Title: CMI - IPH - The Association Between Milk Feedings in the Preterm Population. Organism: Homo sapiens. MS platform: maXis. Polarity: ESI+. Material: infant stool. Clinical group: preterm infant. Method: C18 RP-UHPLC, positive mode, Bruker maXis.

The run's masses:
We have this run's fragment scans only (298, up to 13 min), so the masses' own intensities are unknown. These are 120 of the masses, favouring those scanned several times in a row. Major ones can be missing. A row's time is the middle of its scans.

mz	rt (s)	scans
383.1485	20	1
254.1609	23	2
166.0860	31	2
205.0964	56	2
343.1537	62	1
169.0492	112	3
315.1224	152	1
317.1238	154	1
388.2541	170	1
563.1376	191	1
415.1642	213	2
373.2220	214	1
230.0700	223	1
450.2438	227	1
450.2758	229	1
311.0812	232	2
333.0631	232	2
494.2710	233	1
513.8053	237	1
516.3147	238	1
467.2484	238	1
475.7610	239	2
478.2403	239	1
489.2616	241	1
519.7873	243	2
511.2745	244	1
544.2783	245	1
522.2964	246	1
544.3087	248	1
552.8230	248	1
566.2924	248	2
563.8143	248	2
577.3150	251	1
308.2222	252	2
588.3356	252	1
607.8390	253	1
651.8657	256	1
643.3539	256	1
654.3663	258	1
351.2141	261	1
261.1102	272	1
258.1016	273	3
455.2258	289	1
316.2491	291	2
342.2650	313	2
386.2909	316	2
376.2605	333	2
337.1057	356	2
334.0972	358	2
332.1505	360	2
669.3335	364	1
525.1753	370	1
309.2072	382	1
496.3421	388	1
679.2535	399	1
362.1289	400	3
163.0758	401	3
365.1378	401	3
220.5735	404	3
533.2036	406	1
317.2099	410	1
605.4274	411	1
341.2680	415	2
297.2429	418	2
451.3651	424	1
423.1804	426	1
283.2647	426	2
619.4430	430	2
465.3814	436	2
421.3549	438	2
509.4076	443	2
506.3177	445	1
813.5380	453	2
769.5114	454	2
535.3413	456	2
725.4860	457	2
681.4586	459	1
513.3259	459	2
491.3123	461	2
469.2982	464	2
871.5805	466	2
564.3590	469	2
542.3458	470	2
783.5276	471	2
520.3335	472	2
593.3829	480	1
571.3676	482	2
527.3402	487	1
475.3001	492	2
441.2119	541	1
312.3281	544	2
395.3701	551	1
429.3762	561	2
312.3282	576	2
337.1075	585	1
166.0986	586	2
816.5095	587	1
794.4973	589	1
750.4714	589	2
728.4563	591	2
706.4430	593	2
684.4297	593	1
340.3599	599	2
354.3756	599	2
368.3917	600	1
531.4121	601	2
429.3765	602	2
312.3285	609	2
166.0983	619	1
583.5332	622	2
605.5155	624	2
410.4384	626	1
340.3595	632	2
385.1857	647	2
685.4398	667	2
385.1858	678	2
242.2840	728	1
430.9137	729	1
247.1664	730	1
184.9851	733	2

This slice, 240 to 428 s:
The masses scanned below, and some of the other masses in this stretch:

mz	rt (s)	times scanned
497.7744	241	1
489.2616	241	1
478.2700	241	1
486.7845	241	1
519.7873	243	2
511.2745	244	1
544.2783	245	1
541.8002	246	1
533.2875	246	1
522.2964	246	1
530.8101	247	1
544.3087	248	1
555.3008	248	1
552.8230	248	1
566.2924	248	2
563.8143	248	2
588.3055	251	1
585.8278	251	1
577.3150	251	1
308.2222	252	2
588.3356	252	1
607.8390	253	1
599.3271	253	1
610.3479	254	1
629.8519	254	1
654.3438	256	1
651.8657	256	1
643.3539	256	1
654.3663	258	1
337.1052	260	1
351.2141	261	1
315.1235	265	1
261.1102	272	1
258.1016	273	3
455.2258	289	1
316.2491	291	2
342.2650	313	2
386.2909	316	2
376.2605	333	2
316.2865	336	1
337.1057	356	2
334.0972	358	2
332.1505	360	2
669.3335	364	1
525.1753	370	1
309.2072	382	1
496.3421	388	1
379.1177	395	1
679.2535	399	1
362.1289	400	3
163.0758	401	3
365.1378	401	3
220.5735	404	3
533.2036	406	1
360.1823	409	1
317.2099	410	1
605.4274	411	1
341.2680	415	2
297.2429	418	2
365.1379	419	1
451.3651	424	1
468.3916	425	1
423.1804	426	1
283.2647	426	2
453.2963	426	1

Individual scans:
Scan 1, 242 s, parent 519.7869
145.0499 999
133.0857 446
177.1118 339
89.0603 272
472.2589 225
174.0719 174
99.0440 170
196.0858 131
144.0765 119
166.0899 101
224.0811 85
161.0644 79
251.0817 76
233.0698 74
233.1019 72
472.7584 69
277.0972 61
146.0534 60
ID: By mass alone: 89.0603 C4H9O2+. Formula: undetermined. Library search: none.

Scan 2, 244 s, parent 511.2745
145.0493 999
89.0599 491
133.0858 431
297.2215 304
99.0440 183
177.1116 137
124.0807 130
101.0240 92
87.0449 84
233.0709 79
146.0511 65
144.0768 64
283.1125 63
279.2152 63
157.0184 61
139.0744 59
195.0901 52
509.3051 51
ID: Assigned product ions: 145.0493 C6H9O4+, 89.0599 C4H9O2+. Best ion formula, uncertain: C23H43O12+. (p = 0.53)

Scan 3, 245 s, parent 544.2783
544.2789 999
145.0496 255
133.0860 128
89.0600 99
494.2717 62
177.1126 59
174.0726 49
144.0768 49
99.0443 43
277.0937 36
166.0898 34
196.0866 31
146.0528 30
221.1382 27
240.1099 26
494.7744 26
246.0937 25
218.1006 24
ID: By mass alone: 89.0600 C4H9O2+. Formula: undetermined. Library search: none.

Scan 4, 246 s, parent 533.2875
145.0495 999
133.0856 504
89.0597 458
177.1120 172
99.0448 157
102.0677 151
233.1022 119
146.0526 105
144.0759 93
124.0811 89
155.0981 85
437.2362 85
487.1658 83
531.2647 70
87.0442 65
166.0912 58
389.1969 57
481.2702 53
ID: By mass alone: 144.0759 C5H10N3O2+, 99.0448 C5H7O2+, 89.0597 C4H9O2+, 87.0442 C4H7O2+. Formula: undetermined. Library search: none.

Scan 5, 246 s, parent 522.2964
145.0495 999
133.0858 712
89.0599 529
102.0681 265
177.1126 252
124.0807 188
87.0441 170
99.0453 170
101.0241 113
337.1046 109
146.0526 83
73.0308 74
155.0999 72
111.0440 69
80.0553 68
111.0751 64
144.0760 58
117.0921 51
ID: By mass alone: 144.0760 C5H10N3O2+, 101.0241 C4H5O3+, 89.0599 C4H9O2+, 87.0441 C4H7O2+. Formula: undetermined. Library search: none.

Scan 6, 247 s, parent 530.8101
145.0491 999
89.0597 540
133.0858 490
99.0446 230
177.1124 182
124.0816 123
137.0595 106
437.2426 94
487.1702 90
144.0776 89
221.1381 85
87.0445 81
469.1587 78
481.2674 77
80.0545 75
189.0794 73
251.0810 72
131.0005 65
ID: By mass alone: 99.0446 C5H7O2+, 89.0597 C4H9O2+, 87.0445 C4H7O2+. Formula: undetermined. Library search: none.

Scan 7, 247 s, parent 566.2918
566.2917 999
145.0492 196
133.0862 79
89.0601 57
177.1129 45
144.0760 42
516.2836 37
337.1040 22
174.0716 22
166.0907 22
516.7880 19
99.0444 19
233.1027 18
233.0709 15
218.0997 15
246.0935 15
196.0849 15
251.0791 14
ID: By mass alone: 144.0760 C5H10N3O2+, 133.0862 C6H13O3+, 99.0444 C5H7O2+, 89.0601 C4H9O2+. Formula: undetermined. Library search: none.

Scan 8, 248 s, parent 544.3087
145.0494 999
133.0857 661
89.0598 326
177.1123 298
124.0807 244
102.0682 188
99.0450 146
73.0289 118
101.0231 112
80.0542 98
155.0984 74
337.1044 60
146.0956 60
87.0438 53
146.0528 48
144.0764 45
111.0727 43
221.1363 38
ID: By mass alone: 146.0956 C10H12N+, 101.0231 C4H5O3+, 99.0450 C5H7O2+, 89.0598 C4H9O2+, 73.0289 C3H5O2+. Formula: undetermined. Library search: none.

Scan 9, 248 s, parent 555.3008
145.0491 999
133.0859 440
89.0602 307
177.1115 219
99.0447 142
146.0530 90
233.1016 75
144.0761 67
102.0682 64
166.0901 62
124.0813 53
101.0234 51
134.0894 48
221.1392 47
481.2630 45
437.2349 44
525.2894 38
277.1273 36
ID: Fragment formulas: 145.0491 C6H9O4+, 133.0859 C6H13O3+. Best ion formula, uncertain: C25H47O13+. (p = 0.76).
Chance of each structure for C25H46O13 [M+H]+:
- CC1CC(OC2OC(CO)C(O)C(O)C2O)CC(C)(C)C1CCC(CO)OC1OC(CO)C(O)C(O)C1O, p=0.11
- something else, p=0.89

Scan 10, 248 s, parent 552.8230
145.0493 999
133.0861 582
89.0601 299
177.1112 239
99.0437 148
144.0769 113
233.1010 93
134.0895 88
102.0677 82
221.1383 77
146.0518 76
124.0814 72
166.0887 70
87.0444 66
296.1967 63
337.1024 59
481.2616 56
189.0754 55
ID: By mass alone: 89.0601 C4H9O2+, 87.0444 C4H7O2+. Formula: undetermined. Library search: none.

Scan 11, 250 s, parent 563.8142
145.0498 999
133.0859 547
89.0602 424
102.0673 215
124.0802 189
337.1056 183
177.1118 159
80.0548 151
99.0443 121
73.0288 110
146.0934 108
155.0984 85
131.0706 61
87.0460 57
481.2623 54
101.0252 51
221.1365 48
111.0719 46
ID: By mass alone: 131.0706 C6H11O3+, 99.0443 C5H7O2+, 89.0602 C4H9O2+, 73.0288 C3H5O2+. Formula: undetermined. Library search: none.

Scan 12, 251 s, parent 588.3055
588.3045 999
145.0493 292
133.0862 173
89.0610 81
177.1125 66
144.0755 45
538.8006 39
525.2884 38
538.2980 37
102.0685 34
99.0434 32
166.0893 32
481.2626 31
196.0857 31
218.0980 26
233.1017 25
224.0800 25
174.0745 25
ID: By mass alone: 133.0862 C6H13O3+. Formula: undetermined. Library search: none.

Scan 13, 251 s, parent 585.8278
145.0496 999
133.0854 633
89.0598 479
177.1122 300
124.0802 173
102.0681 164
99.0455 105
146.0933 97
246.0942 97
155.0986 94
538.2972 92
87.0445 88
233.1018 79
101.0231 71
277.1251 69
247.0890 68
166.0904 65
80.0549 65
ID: By mass alone: 101.0231 C4H5O3+, 89.0598 C4H9O2+, 87.0445 C4H7O2+. Formula: undetermined. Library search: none.

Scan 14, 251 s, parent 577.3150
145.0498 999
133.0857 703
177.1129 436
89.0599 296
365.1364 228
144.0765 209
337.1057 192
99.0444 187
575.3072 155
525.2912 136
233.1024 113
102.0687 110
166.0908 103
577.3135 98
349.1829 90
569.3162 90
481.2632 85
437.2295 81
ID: By mass alone: 99.0444 C5H7O2+, 89.0599 C4H9O2+. Formula: undetermined. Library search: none.

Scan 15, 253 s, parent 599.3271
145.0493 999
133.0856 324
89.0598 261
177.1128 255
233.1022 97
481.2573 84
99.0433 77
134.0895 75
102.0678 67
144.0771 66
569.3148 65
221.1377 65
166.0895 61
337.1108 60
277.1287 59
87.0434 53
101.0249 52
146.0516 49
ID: Fragment formulas: 177.1128 C8H17O4+, 145.0493 C6H9O4+, 133.0856 C6H13O3+, 89.0598 C4H9O2+. Best ion formula, uncertain: C27H51O14+. (p = 0.90).
Chance of each structure for C27H50O14 [M+H]+:
- C=CCOCCOCCOCCOCCOCCOCCOCCOCCOCCOCCOC(=O)CCC(=O)O, p=0.16
- O=C(O)CCC(=O)OCCOCCOCCOCCOCCOCCOCCOCCOCCOC1CCCCO1 (in silico), p=0.08
- something else, p=0.76

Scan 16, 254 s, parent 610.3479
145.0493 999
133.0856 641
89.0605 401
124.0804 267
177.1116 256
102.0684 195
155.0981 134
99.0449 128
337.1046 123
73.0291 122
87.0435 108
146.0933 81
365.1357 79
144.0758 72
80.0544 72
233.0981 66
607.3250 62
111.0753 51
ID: By mass alone: 144.0758 C5H10N3O2+, 99.0449 C5H7O2+, 89.0605 C4H9O2+, 87.0435 C4H7O2+, 73.0291 C3H5O2+. Formula: undetermined. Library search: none.

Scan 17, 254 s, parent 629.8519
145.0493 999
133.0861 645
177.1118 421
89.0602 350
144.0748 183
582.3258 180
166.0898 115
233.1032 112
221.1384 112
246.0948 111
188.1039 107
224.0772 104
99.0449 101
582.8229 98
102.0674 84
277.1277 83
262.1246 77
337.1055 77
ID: By mass alone: 99.0449 C5H7O2+, 89.0602 C4H9O2+. Formula: undetermined. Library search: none.

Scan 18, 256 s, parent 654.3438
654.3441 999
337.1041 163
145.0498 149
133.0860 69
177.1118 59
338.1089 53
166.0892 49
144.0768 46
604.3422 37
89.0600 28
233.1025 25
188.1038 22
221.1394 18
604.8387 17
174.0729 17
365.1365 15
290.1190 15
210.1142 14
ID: By mass alone: 89.0600 C4H9O2+. Formula: undetermined. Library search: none.

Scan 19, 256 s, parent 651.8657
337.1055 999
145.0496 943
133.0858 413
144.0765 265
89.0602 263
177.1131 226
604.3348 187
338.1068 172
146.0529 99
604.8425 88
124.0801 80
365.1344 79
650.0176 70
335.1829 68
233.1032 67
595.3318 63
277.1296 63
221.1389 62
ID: By mass alone: 89.0602 C4H9O2+. Formula: undetermined. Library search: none.

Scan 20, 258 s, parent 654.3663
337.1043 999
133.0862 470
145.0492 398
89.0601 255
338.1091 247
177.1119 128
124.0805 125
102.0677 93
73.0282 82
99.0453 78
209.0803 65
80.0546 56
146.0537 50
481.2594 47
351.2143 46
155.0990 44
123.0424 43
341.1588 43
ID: By mass alone: 133.0862 C6H13O3+, 89.0601 C4H9O2+, 73.0282 C3H5O2+. Formula: undetermined. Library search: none.

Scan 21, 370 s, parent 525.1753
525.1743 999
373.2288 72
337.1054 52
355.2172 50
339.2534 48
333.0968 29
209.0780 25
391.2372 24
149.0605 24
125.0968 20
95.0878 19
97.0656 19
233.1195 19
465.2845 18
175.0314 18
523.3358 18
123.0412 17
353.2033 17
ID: Best ion formula, uncertain: C26H30NaO10+. Another ion of the same compound would help confirm this.

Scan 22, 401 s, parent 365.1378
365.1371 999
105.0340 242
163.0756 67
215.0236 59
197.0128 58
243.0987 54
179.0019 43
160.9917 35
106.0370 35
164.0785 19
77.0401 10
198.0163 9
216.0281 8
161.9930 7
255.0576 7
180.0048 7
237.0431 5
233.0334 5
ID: [M+Na]+ of C20H22O5; best candidate, uncertain: Di(propylene glycol) dibenzoate, CC(COCC(C)OC(=O)c1ccccc1)OC(=O)c1ccccc1. (p = 0.55). Likely class: Benzene and substituted derivatives.
Chance of each structure for C20H22O5 [M+Na]+:
- Di(propylene glycol) dibenzoate, CC(COCC(C)OC(=O)c1ccccc1)OC(=O)c1ccccc1, p=0.55
- 2-(2-benzoyloxypropoxy)propyl benzoate, CC(COC(=O)c1ccccc1)OCC(C)OC(=O)c1ccccc1, p=0.16
- 2-(1-benzoyloxypropan-2-yloxy)propyl benzoate, CC(COC(=O)c1ccccc1)OC(C)COC(=O)c1ccccc1, p=0.07
- something else, p=0.22

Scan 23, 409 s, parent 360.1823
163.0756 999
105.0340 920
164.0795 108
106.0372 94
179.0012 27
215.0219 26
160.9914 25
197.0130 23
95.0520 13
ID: Assigned product ions: 163.0756 C10H11O2+, 105.0340 C7H5O+. [M+NH4]+ of C20H22O5; best candidate, uncertain: Di(propylene glycol) dibenzoate, CC(COCC(C)OC(=O)c1ccccc1)OC(=O)c1ccccc1. (p = 0.63). Likely class: Benzene and substituted derivatives.
Chance of each structure for C20H22O5 [M+NH4]+:
- Di(propylene glycol) dibenzoate, CC(COCC(C)OC(=O)c1ccccc1)OC(=O)c1ccccc1, p=0.63
- 2-(2-benzoyloxypropoxy)propyl benzoate, CC(COC(=O)c1ccccc1)OCC(C)OC(=O)c1ccccc1, p=0.14
- 2-(1-benzoyloxypropan-2-yloxy)propyl benzoate, CC(COC(=O)c1ccccc1)OC(C)COC(=O)c1ccccc1, p=0.06
- 3-(3-benzoyloxypropoxy)propyl benzoate, O=C(OCCCOCCCOC(=O)c1ccccc1)c1ccccc1, p=0.04
- something else, p=0.13

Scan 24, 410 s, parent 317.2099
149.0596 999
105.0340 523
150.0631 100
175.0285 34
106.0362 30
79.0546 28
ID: Tentative formulas, best first: C20H29O3+ 0.45; C18H30NaO3+ 0.12. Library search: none.

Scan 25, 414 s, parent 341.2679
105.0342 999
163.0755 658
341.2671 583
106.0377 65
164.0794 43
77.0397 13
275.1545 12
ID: Tentative formulas, best first: C20H37O4+ 0.75. The first would be C20H36O4 as [M+H]+. Assuming C20H37O4+: assigned ions: 163.0755 C10H11O2+, 105.0342 C7H5O+. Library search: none.

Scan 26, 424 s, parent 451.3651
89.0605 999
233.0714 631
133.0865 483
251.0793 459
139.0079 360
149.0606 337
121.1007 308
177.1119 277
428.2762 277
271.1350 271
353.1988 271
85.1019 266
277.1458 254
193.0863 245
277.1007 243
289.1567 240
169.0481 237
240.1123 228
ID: Best ion formula, uncertain: C24H51O7+. This scan alone may not settle the call.

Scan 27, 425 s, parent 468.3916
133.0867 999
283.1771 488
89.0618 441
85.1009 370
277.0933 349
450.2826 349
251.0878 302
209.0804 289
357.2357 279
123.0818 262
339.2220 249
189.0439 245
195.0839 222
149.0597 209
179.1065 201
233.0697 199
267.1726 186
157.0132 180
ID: Best ion formula, uncertain: C24H54NO7+. This spectrum alone may not be enough to confirm it.

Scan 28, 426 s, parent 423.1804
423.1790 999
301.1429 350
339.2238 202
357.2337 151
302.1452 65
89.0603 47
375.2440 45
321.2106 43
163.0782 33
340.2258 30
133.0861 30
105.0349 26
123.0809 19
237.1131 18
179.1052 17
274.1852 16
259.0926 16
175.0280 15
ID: Assigned product ions: 237.1131 C13H17O4+, 123.0809 C8H11O+. Likely formula C23H28O6 ([M+Na]+, ion C23H28NaO6+).

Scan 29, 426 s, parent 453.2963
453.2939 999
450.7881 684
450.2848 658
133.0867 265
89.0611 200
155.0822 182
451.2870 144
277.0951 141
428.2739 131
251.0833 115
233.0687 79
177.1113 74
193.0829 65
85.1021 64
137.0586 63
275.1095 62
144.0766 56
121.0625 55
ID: By mass alone: 133.0867 C6H13O3+, 85.1021 C6H13+. Formula: undetermined. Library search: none.

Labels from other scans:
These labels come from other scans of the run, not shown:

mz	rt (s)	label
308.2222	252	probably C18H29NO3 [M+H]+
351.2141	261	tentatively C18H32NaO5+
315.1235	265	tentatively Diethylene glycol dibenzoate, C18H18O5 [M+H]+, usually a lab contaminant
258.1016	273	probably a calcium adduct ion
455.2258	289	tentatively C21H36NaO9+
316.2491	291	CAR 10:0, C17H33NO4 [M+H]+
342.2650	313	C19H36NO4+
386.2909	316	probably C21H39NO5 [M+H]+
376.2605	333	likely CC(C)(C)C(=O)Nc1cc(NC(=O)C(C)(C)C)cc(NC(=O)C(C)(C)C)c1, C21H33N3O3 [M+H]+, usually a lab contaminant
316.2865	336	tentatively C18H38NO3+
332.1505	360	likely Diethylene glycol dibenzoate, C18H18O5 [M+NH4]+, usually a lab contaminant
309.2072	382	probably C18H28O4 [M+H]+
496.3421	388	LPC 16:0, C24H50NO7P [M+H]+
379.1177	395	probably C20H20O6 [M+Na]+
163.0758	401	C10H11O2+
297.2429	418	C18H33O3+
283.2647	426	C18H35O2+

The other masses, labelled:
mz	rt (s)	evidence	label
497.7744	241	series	probably a PEG-type polymer or detergent, one of a series 44.026 Da apart in neutral mass
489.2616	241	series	probably a PEG-type polymer or detergent, one of a series 44.026 Da apart in neutral mass
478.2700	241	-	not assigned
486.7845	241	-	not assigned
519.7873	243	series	probably a PEG-type polymer or detergent, one of a series 44.026 Da apart in neutral mass
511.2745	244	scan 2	tentatively C23H43O12+, in a PEG-type series, so probably a contaminant
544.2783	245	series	probably a PEG-type polymer or detergent, one of a series 44.026 Da apart in neutral mass
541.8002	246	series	probably a PEG-type polymer or detergent, one of a series 44.026 Da apart in neutral mass
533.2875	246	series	probably a PEG-type polymer or detergent, one of a series 44.026 Da apart in neutral mass
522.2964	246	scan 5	not assigned
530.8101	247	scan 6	not assigned
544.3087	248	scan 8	not assigned
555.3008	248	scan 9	tentatively C25H47O13+, in a PEG-type series, so probably a contaminant
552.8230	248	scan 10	not assigned
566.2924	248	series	probably a PEG-type polymer or detergent, one of a series 44.026 Da apart in neutral mass
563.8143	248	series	probably a PEG-type polymer or detergent, one of a series 44.026 Da apart in neutral mass
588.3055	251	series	probably a PEG-type polymer or detergent, one of a series 44.026 Da apart in neutral mass
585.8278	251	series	probably a PEG-type polymer or detergent, one of a series 44.026 Da apart in neutral mass
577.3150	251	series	probably a PEG-type polymer or detergent, one of a series 44.026 Da apart in neutral mass
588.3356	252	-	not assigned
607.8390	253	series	probably a PEG-type polymer or detergent, one of a series 44.026 Da apart in neutral mass
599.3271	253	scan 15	tentatively C27H51O14+, in a PEG-type series, so probably a contaminant
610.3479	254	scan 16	not assigned
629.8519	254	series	probably a PEG-type polymer or detergent, one of a series 44.026 Da apart in neutral mass
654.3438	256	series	probably a PEG-type polymer or detergent, one of a series 44.026 Da apart in neutral mass
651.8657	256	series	probably a PEG-type polymer or detergent, one of a series 44.026 Da apart in neutral mass
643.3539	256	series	probably a PEG-type polymer or detergent, one of a series 44.026 Da apart in neutral mass
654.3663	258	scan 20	not assigned
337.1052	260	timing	probably [M+Na]+ of the molecule that gives 315.1235 (tentatively Diethylene glycol dibenzoate), usually a lab contaminant
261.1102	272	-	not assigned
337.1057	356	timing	probably [M+Na]+ of the molecule that gives 332.1505 (likely Diethylene glycol dibenzoate), usually a lab contaminant
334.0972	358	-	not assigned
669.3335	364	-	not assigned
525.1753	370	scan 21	tentatively C26H30NaO10+
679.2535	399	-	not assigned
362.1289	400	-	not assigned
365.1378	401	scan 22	tentatively Di(propylene glycol) dibenzoate, C20H22O5 [M+Na]+, usually a lab contaminant
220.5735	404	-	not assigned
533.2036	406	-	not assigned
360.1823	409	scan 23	tentatively Di(propylene glycol) dibenzoate, C20H22O5 [M+NH4]+, usually a lab contaminant
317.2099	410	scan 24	not assigned
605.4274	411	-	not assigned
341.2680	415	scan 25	not assigned
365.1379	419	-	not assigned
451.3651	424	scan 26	tentatively C24H51O7+
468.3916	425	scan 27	tentatively C24H54NO7+
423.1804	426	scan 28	probably C23H28O6 [M+Na]+
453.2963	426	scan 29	not assigned

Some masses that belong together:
- At 265 s, 2 masses probably come from one molecule, tentatively Diethylene glycol dibenzoate (C18H18O5), usually a lab contaminant: 315.1235 [M+H]+ and 337.1052 [M+Na]+.
- At 360 s, 2 masses probably come from one molecule, likely Diethylene glycol dibenzoate (C18H18O5), usually a lab contaminant: 332.1505 [M+NH4]+ and 337.1057 [M+Na]+.